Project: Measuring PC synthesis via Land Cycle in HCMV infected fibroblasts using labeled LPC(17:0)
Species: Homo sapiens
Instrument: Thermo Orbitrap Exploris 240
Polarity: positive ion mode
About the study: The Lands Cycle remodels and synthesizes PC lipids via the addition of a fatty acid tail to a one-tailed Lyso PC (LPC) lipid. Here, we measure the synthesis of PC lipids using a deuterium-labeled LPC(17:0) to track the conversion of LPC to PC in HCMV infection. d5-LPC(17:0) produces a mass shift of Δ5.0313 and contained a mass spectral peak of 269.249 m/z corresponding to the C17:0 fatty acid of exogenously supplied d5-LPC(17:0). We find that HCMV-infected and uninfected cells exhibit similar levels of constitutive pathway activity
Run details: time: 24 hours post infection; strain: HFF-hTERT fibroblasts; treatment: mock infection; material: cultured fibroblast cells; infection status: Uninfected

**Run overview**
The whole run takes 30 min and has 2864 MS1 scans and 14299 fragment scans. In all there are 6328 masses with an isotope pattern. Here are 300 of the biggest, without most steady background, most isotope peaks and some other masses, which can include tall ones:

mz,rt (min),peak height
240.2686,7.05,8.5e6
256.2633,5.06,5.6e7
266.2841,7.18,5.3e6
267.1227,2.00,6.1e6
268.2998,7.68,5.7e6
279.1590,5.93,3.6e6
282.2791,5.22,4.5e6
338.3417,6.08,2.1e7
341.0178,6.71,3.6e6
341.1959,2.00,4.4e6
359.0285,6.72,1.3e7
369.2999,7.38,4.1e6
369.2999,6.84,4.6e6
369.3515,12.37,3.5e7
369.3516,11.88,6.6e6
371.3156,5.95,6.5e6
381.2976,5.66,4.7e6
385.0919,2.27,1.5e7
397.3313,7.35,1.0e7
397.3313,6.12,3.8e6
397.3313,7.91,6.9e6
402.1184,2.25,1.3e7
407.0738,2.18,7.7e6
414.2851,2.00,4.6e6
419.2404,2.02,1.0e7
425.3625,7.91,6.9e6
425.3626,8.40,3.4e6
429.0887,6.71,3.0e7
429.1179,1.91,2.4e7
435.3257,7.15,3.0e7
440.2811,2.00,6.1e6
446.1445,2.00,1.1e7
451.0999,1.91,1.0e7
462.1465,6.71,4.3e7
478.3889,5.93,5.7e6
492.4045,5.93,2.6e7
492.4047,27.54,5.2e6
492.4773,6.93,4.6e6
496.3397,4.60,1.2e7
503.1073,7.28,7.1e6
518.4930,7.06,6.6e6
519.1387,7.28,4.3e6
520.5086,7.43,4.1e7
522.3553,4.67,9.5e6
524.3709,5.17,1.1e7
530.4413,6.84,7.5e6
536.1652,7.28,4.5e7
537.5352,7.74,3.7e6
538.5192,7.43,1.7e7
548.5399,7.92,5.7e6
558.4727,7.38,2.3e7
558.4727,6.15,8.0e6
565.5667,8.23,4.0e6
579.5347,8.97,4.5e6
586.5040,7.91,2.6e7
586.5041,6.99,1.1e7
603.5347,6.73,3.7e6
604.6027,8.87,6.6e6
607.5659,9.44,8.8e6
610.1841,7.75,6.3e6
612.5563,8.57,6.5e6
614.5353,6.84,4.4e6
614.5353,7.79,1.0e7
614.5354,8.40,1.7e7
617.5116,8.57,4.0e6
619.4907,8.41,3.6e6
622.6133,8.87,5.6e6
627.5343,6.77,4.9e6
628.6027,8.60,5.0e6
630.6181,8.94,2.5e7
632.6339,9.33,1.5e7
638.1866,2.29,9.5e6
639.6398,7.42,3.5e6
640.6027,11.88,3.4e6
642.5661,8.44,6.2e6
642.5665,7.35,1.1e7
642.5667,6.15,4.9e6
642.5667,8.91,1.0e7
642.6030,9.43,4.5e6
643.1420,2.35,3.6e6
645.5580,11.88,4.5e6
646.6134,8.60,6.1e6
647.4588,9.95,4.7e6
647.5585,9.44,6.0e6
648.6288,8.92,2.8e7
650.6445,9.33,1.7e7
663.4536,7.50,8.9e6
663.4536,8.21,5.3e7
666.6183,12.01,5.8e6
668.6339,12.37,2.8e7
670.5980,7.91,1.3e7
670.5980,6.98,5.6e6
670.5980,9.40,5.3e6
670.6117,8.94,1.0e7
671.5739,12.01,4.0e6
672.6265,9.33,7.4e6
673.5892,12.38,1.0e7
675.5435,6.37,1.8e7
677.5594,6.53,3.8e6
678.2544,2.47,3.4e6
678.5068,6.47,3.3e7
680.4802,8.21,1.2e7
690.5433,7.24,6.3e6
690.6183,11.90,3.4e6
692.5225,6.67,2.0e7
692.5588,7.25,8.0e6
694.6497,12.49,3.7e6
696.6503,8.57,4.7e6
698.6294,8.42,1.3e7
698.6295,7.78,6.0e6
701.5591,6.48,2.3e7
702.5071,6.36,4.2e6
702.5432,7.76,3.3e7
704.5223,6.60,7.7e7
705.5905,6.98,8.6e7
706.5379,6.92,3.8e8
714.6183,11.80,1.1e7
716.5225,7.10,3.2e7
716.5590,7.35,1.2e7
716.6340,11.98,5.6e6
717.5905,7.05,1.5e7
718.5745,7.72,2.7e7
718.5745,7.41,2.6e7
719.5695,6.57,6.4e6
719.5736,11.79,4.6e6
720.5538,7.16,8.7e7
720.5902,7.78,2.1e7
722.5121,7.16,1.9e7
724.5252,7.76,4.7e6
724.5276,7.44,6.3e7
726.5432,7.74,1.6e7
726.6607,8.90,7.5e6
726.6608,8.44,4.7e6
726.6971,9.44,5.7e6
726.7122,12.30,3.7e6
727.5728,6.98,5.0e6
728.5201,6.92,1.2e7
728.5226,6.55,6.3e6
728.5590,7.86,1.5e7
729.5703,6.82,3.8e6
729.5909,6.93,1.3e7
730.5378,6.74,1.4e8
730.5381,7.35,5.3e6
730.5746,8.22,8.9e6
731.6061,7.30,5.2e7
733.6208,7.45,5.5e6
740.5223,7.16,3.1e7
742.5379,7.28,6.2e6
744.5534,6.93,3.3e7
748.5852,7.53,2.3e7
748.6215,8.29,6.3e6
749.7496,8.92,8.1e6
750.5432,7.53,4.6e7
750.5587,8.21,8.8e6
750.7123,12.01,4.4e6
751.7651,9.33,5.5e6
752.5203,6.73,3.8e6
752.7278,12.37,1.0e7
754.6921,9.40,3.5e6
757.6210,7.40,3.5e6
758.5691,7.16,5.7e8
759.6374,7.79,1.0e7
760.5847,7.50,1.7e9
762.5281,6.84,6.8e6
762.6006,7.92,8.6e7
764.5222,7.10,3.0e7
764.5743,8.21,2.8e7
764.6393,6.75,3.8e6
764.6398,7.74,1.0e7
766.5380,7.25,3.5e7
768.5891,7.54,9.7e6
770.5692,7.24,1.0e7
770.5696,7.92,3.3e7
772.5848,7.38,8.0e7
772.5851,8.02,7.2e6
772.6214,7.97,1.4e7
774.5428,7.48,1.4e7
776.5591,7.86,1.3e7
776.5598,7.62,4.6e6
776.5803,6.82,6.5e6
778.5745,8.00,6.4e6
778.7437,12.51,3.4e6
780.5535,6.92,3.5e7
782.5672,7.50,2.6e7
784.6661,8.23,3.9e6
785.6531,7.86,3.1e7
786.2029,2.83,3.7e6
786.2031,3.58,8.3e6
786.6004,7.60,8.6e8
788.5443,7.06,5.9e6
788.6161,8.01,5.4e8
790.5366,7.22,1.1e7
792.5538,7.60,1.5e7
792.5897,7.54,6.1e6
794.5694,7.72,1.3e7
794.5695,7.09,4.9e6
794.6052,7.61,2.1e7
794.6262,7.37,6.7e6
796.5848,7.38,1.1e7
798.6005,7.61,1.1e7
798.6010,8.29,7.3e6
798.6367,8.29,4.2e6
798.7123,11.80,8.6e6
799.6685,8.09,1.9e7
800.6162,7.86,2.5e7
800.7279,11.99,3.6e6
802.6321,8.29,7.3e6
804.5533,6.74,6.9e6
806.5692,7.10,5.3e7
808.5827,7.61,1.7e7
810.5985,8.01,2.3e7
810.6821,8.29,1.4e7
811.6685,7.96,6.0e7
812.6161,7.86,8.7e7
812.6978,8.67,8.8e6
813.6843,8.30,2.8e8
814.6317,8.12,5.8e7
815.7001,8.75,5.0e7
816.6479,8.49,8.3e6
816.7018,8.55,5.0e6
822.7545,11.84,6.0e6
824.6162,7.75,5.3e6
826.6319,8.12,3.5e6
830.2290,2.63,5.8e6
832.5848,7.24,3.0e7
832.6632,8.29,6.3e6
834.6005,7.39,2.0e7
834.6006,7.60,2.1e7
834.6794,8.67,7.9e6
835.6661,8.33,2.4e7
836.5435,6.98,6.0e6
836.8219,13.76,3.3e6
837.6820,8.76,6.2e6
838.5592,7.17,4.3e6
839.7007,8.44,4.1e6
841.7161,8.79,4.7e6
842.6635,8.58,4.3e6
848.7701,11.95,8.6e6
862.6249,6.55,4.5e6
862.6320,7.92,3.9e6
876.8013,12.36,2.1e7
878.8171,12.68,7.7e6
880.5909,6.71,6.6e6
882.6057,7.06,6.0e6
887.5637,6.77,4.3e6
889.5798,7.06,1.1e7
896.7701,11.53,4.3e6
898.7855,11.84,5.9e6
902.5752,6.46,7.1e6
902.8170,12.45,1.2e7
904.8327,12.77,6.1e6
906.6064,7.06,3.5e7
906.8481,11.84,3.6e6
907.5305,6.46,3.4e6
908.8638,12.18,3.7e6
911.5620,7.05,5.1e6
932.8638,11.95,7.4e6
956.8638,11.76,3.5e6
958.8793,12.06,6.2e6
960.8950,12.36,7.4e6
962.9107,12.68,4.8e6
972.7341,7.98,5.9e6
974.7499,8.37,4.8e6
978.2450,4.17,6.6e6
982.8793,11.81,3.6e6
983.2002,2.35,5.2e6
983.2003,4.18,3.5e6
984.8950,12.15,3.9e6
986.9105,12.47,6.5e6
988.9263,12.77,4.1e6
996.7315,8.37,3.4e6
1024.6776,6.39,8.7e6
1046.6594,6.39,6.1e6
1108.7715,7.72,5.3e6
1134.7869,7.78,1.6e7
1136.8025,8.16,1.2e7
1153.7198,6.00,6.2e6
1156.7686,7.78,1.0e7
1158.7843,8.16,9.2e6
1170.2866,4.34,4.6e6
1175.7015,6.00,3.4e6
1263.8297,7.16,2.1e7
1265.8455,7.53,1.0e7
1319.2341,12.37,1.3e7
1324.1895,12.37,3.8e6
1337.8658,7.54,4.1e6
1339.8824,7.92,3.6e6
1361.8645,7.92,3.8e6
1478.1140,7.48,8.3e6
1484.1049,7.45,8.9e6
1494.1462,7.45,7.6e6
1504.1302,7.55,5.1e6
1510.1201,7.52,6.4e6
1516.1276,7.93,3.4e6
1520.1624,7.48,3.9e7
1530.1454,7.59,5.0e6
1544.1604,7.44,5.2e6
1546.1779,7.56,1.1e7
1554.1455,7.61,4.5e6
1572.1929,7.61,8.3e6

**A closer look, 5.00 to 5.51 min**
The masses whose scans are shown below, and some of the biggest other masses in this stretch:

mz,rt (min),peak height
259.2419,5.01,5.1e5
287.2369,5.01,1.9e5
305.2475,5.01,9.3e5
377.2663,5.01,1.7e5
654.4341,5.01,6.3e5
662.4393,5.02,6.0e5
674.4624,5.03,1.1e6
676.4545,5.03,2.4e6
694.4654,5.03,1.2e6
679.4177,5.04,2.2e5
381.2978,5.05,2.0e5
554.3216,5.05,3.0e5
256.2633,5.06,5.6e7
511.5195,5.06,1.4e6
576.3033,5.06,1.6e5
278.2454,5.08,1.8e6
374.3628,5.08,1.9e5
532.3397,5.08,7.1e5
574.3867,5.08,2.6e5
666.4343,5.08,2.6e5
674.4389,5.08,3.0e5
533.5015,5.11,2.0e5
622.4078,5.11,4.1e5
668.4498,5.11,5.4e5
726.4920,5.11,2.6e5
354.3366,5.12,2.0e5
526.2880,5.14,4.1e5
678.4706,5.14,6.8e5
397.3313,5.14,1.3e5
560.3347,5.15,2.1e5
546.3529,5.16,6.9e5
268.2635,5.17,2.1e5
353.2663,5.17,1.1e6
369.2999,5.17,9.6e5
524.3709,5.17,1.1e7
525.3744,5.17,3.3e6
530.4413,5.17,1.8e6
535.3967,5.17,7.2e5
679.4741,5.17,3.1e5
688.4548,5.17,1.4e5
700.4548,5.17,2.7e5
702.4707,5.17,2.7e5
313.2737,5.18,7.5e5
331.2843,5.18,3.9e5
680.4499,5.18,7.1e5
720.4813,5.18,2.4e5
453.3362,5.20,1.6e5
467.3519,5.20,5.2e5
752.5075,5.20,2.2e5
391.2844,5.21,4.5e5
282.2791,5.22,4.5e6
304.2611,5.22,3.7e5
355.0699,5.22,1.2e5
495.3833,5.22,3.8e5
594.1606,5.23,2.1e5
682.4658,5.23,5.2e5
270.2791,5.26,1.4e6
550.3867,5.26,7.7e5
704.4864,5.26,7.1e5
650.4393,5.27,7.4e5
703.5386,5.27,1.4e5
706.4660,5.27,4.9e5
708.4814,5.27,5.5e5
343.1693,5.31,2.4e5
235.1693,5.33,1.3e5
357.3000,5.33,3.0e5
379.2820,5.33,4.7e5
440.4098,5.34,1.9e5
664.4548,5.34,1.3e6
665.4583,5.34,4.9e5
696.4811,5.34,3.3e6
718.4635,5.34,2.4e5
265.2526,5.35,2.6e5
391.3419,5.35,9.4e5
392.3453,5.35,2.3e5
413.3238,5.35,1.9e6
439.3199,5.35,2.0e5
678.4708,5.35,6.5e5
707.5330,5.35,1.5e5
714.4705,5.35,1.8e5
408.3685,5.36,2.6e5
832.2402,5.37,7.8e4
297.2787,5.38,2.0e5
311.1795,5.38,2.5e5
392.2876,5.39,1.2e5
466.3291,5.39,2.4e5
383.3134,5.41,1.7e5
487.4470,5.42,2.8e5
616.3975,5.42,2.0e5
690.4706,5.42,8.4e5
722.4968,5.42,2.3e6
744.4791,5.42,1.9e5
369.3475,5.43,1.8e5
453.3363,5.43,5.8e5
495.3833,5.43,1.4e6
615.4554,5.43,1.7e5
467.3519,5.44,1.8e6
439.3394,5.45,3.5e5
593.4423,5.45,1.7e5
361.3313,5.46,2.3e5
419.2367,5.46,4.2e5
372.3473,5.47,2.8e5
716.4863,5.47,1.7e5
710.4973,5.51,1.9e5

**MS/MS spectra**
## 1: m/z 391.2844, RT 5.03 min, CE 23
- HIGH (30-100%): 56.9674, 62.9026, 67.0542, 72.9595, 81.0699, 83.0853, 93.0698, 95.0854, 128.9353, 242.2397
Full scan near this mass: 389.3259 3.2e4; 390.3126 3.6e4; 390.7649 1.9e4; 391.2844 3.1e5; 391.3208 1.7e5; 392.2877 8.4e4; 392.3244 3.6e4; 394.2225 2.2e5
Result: Best ion formula, uncertain: C24H39O4+. (p = 0.74).
Peak formulas, by exact mass:
  95.0854: C7H11+
  93.0698: C7H9+
  83.0853: C6H11+
  81.0699: C6H9+
  67.0542: C5H7+

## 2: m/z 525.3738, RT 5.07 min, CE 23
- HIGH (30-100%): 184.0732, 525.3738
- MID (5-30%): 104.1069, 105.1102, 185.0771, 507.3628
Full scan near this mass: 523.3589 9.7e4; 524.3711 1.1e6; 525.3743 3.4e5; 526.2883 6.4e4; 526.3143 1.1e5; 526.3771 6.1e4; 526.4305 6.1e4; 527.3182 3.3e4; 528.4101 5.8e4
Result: Ion formula C26H55NO7P+; adduct and structure open. (p = 0.98) Class: Glycerophospholipids. The selected precursor is its M+1 isotope peak.

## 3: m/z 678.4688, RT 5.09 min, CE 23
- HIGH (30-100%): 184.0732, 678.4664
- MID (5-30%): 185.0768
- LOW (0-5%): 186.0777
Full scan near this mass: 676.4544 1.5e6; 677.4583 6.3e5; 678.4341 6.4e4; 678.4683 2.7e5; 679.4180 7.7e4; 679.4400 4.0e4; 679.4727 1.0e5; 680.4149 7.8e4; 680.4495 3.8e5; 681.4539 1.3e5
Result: Likely the lipid PC 27:1;O (C35H68NO9P, [M+H]+). (p = 0.71).
Peak formulas, by exact mass:
  678.4664: precursor
  184.0732: C5H15NO4P+

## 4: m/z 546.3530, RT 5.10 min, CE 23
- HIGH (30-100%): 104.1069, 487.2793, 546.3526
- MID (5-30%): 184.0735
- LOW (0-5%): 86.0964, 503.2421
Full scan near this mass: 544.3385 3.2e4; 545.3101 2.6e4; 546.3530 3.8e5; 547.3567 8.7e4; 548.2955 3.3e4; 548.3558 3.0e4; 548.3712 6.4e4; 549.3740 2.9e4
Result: Tentatively the lipid LPC 18:0 (C26H54NO7P, [M+Na]+). (p = 0.61).
Peak formulas, by exact mass:
  546.3526: precursor
  487.2793: C23H45NaO7P+ (C3H9N lost)
  104.1069: C5H14NO+
  86.0964: C5H12N+

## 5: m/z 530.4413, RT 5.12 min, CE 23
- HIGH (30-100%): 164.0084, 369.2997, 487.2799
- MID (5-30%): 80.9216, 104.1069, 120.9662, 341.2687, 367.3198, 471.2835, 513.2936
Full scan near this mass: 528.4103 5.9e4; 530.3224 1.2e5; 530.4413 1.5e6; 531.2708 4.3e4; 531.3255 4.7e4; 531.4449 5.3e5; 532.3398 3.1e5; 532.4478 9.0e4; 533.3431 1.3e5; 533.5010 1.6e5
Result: Ion formula C30H60NO6+; adduct and structure open. Much of the strong signal is not assigned to this ion.

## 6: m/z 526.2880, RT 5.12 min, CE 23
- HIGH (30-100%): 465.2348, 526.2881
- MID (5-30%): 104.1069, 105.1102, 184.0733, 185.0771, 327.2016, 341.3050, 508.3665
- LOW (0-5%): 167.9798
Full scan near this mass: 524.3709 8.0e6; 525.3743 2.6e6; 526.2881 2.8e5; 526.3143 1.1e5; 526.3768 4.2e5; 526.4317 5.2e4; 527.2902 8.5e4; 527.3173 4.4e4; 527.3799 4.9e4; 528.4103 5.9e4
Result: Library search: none. No formula scored well. The spectrum may be mixed.

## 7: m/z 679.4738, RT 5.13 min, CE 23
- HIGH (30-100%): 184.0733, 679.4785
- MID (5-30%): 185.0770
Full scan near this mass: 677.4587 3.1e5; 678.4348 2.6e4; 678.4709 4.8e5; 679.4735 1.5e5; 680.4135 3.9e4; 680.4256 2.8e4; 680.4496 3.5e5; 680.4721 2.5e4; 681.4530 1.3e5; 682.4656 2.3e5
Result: Tentatively the lipid PC 27:1;O (C35H68NO9P, [M+H]+). The selected precursor is its M+1 isotope peak. (p = 0.66)

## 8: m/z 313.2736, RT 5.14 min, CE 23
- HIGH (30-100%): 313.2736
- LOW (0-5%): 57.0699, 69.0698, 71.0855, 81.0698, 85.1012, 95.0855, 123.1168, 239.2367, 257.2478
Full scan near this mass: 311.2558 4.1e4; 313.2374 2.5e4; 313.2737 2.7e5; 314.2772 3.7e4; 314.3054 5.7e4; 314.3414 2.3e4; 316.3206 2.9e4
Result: Likely the lipid MG 16:0 (C19H38O4, [M+H-H2O]+). (p = 0.88).
Peak formulas, by exact mass:
  313.2736: precursor
  257.2478: C16H33O2+ (C3H4O lost)
  239.2367: C16H31O+ (C3H6O2 lost)
  123.1168: C9H15+
  95.0855: C7H11+
  85.1012: C6H13+
  81.0698: C6H9+
  71.0855: C5H11+
  69.0698: C5H9+
  57.0699: C4H9+

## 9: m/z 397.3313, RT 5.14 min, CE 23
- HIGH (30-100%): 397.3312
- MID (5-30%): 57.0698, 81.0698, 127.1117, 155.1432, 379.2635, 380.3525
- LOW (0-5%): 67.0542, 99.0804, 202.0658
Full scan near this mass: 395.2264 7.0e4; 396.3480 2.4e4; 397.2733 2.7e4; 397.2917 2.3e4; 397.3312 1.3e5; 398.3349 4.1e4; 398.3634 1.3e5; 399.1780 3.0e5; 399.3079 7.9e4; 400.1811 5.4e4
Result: Best ion formula, uncertain: C24H45O4+.
Peak formulas, by exact mass:
  397.3312: precursor
  155.1432: C10H19O+
  127.1117: C8H15O+
  99.0804: C6H11O+
  81.0698: C6H9+
  67.0542: C5H7+
  57.0698: C4H9+

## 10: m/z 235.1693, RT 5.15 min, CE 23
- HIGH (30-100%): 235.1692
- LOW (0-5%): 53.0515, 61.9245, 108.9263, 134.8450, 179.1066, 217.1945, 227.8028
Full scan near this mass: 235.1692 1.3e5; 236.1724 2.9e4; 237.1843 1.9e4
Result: Best ion formula, uncertain: C15H23O2+.

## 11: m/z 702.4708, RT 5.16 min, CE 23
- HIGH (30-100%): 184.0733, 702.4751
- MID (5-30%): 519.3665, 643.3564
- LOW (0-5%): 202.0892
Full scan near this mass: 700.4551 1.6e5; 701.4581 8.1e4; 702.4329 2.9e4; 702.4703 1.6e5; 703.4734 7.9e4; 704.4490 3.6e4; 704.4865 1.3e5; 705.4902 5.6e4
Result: Tentatively the lipid PS 31:1 (C37H70NO10P, [M+H-H2O]+). This scan alone may not settle the call. (p = 0.69).
Peak formulas, by exact mass:
  702.4751: precursor
  519.3665: C31H51O6+
  184.0733: C5H15NO4P+

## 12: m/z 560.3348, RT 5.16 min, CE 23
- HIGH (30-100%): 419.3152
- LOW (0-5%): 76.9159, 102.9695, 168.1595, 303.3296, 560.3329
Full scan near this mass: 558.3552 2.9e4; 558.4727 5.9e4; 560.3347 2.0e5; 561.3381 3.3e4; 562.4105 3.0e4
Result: Best ion formula, uncertain: C28H51NO8P+. (p = 0.83). Class: Glycerophospholipids.
Peak formulas, by exact mass:
  560.3329: precursor
  419.3152: C26H43O4+

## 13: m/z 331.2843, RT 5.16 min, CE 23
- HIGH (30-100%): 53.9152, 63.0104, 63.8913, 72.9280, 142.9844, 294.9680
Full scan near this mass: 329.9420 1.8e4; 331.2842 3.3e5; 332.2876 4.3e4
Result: Best ion formula, uncertain: C19H39O4+. This scan alone may not settle the call. Much of the strong signal is not assigned to this ion.

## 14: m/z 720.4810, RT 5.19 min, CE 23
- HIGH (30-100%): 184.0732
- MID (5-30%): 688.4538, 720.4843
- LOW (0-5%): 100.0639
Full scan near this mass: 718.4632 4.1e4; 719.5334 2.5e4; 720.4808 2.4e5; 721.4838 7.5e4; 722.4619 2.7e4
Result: Best ion formula, uncertain: C37H71NO10P+. (p = 0.66). Class: Glycerophospholipids.
Peak formulas, by exact mass:
  720.4843: precursor
  688.4538: C36H67NO9P+ (CH4O lost)
  184.0732: C5H15NO4P+

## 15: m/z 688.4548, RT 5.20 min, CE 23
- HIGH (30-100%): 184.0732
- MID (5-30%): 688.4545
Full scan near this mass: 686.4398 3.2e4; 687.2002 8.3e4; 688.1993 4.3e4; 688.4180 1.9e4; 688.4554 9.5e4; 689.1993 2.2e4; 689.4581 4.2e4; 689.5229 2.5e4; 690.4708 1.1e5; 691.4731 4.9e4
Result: Elutes with scan 14, which has this ion among its fragments, so it may be a piece formed before the scan. Going by this scan only: Likely the lipid PS 30:1 (C36H68NO10P, [M+H-H2O]+). (p = 0.80).
Peak formulas, by exact mass:
  688.4545: precursor
  184.0732: C5H15NO4P+

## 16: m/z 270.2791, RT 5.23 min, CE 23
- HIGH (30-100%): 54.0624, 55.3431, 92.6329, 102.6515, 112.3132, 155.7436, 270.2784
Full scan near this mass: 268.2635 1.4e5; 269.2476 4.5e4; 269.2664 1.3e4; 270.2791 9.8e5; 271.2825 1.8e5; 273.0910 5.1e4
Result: Best ion formula, uncertain: C17H36NO+. This scan alone may not settle the call. Much of the strong signal is not assigned to this ion.

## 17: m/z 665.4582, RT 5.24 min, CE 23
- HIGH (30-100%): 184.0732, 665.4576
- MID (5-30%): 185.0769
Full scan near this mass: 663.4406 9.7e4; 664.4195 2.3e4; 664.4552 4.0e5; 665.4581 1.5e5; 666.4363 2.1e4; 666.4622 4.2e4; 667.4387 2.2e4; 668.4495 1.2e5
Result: Best ion formula, uncertain: C34H67NO9P+. The selected precursor is its M+1 isotope peak. (p = 0.87)

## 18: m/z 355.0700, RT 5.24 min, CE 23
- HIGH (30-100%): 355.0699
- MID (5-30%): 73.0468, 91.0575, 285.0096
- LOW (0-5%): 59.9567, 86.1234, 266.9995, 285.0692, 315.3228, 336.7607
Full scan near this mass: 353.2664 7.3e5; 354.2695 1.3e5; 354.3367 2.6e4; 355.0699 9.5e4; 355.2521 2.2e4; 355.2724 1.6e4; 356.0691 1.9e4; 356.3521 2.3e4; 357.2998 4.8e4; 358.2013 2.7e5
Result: Reads as siloxane background ion. (p = 0.95)

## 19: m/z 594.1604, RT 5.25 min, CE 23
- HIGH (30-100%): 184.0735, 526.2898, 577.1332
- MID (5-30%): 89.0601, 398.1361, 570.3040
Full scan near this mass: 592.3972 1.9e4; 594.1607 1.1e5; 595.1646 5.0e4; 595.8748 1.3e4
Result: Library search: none. No formula scored well. Precursor loses NH3 to 577.1332.

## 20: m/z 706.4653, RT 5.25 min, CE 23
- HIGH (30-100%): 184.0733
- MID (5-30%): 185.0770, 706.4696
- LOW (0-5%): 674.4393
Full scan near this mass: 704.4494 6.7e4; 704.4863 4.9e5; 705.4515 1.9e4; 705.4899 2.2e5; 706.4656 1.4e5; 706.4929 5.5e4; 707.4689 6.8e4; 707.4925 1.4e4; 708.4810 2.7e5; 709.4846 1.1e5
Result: Likely formula C36H68NO10P ([M+H]+, ion C36H69NO10P+). (p = 0.72). Class: Glycerophospholipids.
Peak formulas, by exact mass:
  706.4696: precursor
  184.0733: C5H15NO4P+

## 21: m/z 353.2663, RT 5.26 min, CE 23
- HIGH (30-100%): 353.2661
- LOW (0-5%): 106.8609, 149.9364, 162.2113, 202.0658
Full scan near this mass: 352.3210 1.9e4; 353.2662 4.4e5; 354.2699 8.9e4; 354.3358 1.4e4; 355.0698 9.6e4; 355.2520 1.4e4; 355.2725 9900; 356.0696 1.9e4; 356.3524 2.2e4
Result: Reads as siloxane background ion. This scan alone may not settle the call. (p = 0.93)

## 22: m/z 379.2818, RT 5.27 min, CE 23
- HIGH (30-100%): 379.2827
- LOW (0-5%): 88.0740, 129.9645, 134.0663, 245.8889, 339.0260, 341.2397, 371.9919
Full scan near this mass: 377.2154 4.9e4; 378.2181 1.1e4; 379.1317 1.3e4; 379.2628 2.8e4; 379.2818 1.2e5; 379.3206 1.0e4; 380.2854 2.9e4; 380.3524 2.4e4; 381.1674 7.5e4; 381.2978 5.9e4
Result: Ion formula C21H40NaO4+; adduct and structure open. Another ion of the same compound would help confirm this.

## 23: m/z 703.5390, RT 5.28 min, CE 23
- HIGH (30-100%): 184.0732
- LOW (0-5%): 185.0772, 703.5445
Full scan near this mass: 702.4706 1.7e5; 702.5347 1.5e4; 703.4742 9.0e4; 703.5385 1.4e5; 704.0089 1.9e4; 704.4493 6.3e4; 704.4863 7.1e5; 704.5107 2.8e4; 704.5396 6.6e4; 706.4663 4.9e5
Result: Tentatively the lipid SM 33:2;O3 (C38H75N2O7P, [M+H]+). (p = 0.60).
Peak formulas, by exact mass:
  703.5445: precursor
  184.0732: C5H15NO4P+

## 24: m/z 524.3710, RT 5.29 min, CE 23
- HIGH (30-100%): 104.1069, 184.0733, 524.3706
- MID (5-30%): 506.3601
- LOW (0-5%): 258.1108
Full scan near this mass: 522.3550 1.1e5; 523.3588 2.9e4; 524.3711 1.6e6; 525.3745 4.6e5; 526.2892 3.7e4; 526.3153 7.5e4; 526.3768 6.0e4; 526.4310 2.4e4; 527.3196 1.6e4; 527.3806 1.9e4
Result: Elutes with scan 4, and the two masses fit one molecule, C26H54NO7P, as [M+Na]+ there and [M+H]+ here. Fragments are those of a lysophosphatidylcholine. Mass fits LPC 18:0, C26H54NO7P, as [M+H]+.
Peak formulas, by exact mass:
  524.3706: precursor
  506.3601: C26H53NO6P+ (H2O lost)
  184.0733: C5H15NO4P+
  104.1069: C5H14NO+

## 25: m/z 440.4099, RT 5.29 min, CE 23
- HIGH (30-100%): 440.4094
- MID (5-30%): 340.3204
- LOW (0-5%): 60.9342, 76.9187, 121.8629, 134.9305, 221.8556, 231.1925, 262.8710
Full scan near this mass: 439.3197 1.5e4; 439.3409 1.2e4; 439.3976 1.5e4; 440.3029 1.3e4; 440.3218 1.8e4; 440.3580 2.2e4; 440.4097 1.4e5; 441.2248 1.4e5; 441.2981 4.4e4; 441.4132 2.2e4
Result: Best ion formula, uncertain: C27H54NO3+. This scan alone may not settle the call.

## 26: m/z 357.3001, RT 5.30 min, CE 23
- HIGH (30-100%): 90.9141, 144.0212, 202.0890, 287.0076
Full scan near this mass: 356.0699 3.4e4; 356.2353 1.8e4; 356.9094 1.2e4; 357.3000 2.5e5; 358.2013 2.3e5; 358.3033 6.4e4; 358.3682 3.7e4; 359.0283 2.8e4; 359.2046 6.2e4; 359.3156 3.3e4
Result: Best ion formula, uncertain: C21H41O4+.

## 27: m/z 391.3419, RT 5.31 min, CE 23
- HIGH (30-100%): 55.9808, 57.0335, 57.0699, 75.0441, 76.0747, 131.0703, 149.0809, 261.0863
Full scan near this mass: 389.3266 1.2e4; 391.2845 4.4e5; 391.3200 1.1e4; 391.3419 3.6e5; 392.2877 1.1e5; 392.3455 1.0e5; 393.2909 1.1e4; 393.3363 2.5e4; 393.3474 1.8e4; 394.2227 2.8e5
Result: Best ion formula, uncertain: C22H47O5+. (p = 0.62) The spectrum may be mixed.
Peak formulas, by exact mass:
  149.0809: C6H13O4+
  131.0703: C6H11O3+
  75.0441: C3H7O2+
  57.0699: C4H9+
  57.0335: C3H5O+
Possible structures for C22H46O5 [M+H]+ (probability):
  1-(2-hydroxy-3-octoxypropoxy)-3-octoxypropan-2-ol, CCCCCCCCOCC(O)COCC(O)COCCCCCCCC, p=0.17
  1-[2-(2-heptoxyethoxy)ethoxy]-3-octoxypropan-2-ol, CCCCCCCCOCC(O)COCCOCCOCCCCCCC, p=0.06
  3-(1-butoxy-3-dodecoxypropan-2-yl)oxypropane-1,2-diol, CCCCCCCCCCCCOCC(COCCCC)OCC(O)CO, p=0.03
  none of these, p=0.74

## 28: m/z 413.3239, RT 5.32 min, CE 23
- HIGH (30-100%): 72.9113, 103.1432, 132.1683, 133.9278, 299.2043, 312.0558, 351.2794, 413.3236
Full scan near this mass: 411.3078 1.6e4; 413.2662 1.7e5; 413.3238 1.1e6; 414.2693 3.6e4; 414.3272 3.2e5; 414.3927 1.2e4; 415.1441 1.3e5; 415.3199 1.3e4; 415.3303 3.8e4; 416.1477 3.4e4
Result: Ion formula C22H46NaO5+; adduct and structure open. Another ion of the same compound would help confirm this. Much of the strong signal is not assigned to this ion.

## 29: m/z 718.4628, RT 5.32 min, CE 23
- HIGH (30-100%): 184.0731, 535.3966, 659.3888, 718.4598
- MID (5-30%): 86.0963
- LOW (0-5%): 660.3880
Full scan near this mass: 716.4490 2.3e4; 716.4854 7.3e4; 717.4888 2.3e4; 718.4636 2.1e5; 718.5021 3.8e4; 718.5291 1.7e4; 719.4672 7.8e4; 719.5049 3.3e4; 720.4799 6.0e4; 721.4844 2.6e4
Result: Tentatively the lipid PC 27:0;O2 (C35H70NO10P, [M+Na]+). (p = 0.81).
Peak formulas, by exact mass:
  718.4598: precursor
  659.3888: C32H61NaO10P+ (C3H9N lost)
  535.3966: C30H56NaO6+
  86.0963: C5H12N+

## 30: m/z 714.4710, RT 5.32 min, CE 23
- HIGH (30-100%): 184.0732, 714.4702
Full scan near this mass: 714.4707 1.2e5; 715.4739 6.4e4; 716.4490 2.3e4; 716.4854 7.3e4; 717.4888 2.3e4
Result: Tentatively the lipid PS O-32:4 (C38H68NO9P, [M+H]+). (p = 0.51).
Peak formulas, by exact mass:
  714.4702: precursor
  184.0732: C5H15NO4P+

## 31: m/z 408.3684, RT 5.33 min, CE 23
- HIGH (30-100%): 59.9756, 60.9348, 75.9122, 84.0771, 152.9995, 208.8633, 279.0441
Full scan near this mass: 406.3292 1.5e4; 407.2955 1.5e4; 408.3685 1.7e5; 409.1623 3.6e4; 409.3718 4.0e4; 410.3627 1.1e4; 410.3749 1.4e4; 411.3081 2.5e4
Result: Comes out with scan 28, and the two masses fit one molecule, C22H46O5, as [M+Na]+ there and [M+NH4]+ here. So this ion is probably C22H50NO5+.

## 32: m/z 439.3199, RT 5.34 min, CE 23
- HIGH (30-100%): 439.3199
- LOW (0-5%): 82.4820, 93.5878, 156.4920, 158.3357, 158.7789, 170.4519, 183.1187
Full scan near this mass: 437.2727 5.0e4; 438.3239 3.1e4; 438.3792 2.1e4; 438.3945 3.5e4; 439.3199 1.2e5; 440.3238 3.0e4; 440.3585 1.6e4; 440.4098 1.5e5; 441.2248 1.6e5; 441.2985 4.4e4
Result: Best ion formula, uncertain: C29H43O3+. This scan alone may not settle the call.

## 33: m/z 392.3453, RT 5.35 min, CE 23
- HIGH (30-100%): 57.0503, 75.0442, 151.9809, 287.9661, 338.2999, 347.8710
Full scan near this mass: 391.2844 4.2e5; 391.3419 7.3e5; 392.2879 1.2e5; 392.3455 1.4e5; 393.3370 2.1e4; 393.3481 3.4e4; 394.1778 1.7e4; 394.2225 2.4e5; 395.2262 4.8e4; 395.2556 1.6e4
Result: Ion formula C22H47O5+; adduct and structure open. The selected precursor is its M+1 isotope peak.

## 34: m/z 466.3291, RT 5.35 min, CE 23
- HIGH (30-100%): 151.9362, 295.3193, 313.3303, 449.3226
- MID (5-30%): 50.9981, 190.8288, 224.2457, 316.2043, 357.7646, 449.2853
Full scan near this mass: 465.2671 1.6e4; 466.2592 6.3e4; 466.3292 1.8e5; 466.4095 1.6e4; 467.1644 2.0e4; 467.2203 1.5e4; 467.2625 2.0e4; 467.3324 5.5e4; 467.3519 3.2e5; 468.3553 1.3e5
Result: Ion formula C23H49NO6P+; adduct and structure open. This scan alone may not settle the call. Much of the strong signal is not assigned to this ion.

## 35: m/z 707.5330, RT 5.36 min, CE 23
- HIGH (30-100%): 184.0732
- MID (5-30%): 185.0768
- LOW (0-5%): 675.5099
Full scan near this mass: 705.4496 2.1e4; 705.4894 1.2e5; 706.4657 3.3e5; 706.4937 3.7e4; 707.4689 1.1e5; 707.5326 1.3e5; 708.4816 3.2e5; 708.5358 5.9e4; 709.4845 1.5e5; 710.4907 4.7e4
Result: Likely formula C37H72NO8P ([M+NH4]+, ion C37H76N2O8P+). (p = 0.74).
Peak formulas, by exact mass:
  184.0732: C5H15NO4P+

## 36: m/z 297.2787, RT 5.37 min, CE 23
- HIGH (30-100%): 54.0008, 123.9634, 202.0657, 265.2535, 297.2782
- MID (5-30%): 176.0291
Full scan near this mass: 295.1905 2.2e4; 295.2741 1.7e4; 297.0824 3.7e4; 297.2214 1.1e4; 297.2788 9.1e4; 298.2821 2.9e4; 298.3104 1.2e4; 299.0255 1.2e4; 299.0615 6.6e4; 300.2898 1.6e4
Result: Ion formula C19H37O2+; adduct and structure open. This scan alone may not settle the call.

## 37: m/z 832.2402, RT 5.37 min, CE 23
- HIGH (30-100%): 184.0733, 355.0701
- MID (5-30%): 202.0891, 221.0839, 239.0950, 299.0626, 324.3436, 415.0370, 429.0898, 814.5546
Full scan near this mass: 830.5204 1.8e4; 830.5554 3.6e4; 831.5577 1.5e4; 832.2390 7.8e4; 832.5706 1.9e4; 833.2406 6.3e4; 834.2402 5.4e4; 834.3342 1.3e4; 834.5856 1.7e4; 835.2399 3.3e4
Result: Reads as siloxane background ion. (p = 0.95)

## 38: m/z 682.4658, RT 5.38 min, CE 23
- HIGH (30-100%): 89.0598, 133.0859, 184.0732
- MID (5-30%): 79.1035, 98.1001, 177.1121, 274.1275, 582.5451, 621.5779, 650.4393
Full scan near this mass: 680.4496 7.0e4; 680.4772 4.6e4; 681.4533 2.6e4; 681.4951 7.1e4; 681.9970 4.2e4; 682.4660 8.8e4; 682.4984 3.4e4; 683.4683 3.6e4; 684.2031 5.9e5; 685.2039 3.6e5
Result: Best ion formula, uncertain: C34H69NO10P+. This scan alone may not settle the call. (p = 0.70).
Peak formulas, by exact mass:
  650.4393: C33H65NO9P+ (CH4O lost)
  274.1275: C12H20NO6+
  184.0732: C5H15NO4P+
Possible structures for C34H68NO10P [M+H]+ (probability):
  COCCCCCCCCCCCC(=O)OCC(COP(=O)([O-])OCC[N+](C)(C)C)OC(=O)CCCCCCCCCCCOC, p=0.30
  none of these, p=0.70

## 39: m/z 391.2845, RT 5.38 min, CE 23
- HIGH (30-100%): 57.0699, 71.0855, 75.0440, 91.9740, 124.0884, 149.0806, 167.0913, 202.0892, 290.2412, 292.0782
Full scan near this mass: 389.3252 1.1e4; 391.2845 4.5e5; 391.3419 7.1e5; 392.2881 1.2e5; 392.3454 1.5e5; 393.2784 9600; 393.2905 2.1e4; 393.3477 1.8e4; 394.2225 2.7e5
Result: Best ion formula, uncertain: C24H39O4+. (p = 0.75) The spectrum may be mixed.
Peak formulas, by exact mass:
  149.0806: C6H13O4+
  75.0440: C3H7O2+
  71.0855: C5H11+
  57.0699: C4H9+
Possible structures for C24H38O4 [M+H]+ (probability):
  Diisooctyl phthalate, CC(C)CCCCCOC(=O)c1ccccc1C(=O)OCCCCCC(C)C, p=0.38
  none of these, p=0.62

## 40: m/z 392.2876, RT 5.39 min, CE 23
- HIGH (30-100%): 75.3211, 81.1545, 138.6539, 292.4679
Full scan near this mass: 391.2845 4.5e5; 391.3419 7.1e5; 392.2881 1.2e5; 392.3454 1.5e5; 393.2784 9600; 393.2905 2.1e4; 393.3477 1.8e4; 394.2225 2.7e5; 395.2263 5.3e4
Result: Best ion formula, uncertain: C24H39O4+. The selected precursor is its M+1 isotope peak. The spectrum may be mixed.

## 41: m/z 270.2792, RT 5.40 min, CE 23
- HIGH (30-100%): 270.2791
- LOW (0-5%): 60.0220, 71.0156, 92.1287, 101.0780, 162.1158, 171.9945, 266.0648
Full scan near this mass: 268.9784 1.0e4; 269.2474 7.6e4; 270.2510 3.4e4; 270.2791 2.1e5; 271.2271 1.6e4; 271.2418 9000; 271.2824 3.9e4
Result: Best ion formula, uncertain: C17H36NO+. This scan alone may not settle the call.

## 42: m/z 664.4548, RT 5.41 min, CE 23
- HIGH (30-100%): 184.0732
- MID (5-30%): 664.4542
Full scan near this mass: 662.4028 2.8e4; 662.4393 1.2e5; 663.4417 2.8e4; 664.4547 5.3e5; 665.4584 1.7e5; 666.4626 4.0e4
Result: Likely formula C34H66NO9P ([M+H]+, ion C34H67NO9P+). (p = 0.71). Class: Glycerophospholipids. This scan alone may not settle the call.
Peak formulas, by exact mass:
  664.4542: precursor
  184.0732: C5H15NO4P+

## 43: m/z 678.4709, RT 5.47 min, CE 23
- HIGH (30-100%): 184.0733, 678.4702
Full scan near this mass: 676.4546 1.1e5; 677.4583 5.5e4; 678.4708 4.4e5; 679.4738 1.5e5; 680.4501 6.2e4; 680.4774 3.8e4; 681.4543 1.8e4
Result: Best ion formula, uncertain: C35H69NO9P+. This scan alone may not settle the call. (p = 0.82).
Peak formulas, by exact mass:
  678.4702: precursor
  184.0733: C5H15NO4P+

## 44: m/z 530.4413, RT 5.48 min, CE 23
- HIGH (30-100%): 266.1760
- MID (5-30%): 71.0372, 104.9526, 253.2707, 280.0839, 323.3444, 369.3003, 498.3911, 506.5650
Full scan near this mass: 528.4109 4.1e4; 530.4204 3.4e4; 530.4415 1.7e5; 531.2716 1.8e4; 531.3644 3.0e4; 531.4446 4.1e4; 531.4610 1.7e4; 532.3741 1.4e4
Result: Best ion formula, uncertain: C30H60NO6+. This scan alone may not settle the call.

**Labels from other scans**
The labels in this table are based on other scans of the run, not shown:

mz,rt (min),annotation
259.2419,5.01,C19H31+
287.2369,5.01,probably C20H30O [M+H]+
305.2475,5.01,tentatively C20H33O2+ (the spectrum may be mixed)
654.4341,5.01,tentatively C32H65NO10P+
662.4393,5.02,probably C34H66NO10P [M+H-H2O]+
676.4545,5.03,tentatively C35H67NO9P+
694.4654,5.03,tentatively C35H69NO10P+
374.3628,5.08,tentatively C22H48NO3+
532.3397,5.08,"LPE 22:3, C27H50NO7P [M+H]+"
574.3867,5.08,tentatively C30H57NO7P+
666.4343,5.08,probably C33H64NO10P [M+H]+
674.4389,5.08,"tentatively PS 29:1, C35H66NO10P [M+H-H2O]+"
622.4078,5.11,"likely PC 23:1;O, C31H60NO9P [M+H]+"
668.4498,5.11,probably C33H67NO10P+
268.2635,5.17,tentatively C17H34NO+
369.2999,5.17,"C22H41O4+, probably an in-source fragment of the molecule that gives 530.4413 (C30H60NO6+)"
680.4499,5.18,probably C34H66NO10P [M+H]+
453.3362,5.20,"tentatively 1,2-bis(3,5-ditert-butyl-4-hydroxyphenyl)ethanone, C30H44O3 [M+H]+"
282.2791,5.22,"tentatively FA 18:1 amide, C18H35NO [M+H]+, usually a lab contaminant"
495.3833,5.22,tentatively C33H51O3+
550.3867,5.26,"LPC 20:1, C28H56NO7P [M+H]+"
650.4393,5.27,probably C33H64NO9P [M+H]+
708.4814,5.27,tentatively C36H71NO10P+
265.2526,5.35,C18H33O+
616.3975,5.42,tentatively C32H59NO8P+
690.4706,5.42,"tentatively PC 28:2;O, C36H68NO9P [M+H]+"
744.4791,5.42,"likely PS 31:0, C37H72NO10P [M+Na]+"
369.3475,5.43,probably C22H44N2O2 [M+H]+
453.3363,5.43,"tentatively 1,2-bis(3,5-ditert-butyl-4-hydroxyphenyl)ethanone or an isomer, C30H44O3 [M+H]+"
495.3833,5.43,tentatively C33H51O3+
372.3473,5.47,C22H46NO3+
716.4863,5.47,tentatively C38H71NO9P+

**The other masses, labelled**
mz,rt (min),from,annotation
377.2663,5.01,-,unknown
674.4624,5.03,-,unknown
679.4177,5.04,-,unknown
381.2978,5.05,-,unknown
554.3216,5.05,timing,probably [M+Na]+ of the molecule that gives 532.3397 (LPE 22:3)
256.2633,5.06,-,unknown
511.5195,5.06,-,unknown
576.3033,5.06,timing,probably [M+2Na-H]+ of the molecule that gives 532.3397 (LPE 22:3)
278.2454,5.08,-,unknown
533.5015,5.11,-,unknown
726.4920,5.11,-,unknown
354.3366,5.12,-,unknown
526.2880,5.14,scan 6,unknown
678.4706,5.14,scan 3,"likely PC 27:1;O, C35H68NO9P [M+H]+"
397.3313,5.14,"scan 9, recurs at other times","tentatively C24H45O4+ (perhaps background, or a peak's tail)"
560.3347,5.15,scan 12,tentatively C28H51NO8P+
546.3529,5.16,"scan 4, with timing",probably [M+Na]+ of the molecule that gives 524.3709 (LPC 18:0)
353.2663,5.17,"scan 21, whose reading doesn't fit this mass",unknown
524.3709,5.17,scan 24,"LPC 18:0, C26H54NO7P [M+H]+"
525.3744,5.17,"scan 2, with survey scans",probably an isotope peak of 524.3709
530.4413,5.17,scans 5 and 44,probably C30H60NO6+ (the spectrum may be mixed)
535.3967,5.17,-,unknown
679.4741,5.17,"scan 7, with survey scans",probably an isotope peak of 678.4706
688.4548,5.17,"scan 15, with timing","likely PS 30:1, C36H68NO10P [M+H-H2O]+, though it may just be an in-source fragment of the molecule that gives 720.4813 (tentatively C37H71NO10P+)"
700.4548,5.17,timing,probably [M+Na]+ of the molecule that gives 678.4706 (likely PC 27:1;O)
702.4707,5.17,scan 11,"tentatively PS 31:1, C37H70NO10P [M+H-H2O]+"
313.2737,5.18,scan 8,"likely MG 16:0, C19H38O4 [M+H-H2O]+"
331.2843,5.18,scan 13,tentatively C19H39O4+ (the spectrum may be mixed)
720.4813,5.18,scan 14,tentatively C37H71NO10P+
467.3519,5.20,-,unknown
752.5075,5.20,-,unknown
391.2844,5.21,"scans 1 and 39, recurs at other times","tentatively C24H39O4+ (perhaps background, or a peak's tail)"
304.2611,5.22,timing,"probably [M+Na]+ of the molecule that gives 282.2791 (tentatively FA 18:1 amide), usually a lab contaminant"
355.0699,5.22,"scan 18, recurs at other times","probably a siloxane background ion (perhaps background, or a peak's tail)"
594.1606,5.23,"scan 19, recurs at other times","unknown (perhaps background, or a peak's tail)"
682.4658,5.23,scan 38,tentatively C34H69NO10P+
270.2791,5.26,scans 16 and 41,tentatively C17H36NO+ (the spectrum may be mixed)
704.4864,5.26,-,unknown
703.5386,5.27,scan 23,"tentatively SM 33:2;O3, C38H75N2O7P [M+H]+"
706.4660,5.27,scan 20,probably C36H68NO10P [M+H]+
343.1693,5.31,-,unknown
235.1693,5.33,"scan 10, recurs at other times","tentatively C15H23O2+ (perhaps background, or a peak's tail)"
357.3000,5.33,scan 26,tentatively C21H41O4+
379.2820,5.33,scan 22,probably C21H40NaO4+
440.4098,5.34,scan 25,tentatively C27H54NO3+
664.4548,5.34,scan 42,probably C34H66NO9P [M+H]+
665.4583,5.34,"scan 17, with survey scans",probably an isotope peak of 664.4548
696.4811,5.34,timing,probably [M+H]+ of the molecule that gives 718.4635 (tentatively PC 27:0;O2)
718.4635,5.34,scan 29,"tentatively PC 27:0;O2, C35H70NO10P [M+Na]+"
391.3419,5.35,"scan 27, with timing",probably [M+H]+ of the molecule that gives 413.3238 (C22H46O5)
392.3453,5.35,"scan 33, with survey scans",probably an isotope peak of 391.3419
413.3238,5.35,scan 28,"probably C22H46NaO5+ (the spectrum may be mixed), which with 391.3419 and 408.3685 fits [M+Na]+ of C22H46O5"
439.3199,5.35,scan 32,tentatively C29H43O3+
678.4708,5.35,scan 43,tentatively C35H69NO9P+
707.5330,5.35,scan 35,probably C37H72NO8P [M+NH4]+
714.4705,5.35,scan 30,"tentatively PS O-32:4, C38H68NO9P [M+H]+"
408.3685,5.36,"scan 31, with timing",probably [M+NH4]+ of the molecule that gives 413.3238 (C22H46O5)
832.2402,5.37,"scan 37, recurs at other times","probably a siloxane background ion (perhaps background, or a peak's tail)"
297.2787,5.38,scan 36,probably C19H37O2+
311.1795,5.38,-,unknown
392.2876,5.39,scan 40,perhaps an isotope peak of C24H39O4+
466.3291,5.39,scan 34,probably C23H49NO6P+ (the spectrum may be mixed)
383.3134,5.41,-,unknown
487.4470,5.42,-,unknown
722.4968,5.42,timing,probably [M+H]+ of the molecule that gives 744.4791 (likely PS 31:0)
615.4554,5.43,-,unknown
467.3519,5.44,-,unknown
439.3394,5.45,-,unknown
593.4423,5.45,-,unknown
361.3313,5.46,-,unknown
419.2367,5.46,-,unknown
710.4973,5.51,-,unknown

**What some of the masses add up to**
- At 5.08 min, 3 masses probably come from one molecule, LPE 22:3 (C27H50NO7P): 532.3397 [M+H]+, 554.3216 [M+Na]+ and 576.3033 [M+2Na-H]+.
- At 5.14 min, 2 masses probably come from one molecule, likely PC 27:1;O (C35H68NO9P): 678.4706 [M+H]+ and 700.4548 [M+Na]+.
- At 5.17 min, 2 masses probably come from one molecule, LPC 18:0 (C26H54NO7P): 524.3709 [M+H]+ and 546.3529 [M+Na]+.
- At 5.22 min, 2 masses probably come from one molecule, tentatively FA 18:1 amide (C18H35NO), usually a lab contaminant: 282.2791 [M+H]+ and 304.2611 [M+Na]+.
- At 5.34 min, 2 masses probably come from one molecule, tentatively PC 27:0;O2 (C35H70NO10P): 718.4635 [M+Na]+ and 696.4811 [M+H]+.
- At 5.35 min, 3 masses probably come from one molecule, C22H46O5: 413.3238 [M+Na]+, 391.3419 [M+H]+ and 408.3685 [M+NH4]+.
- At 5.42 min, 2 masses probably come from one molecule, likely PS 31:0 (C37H72NO10P): 744.4791 [M+Na]+ and 722.4968 [M+H]+.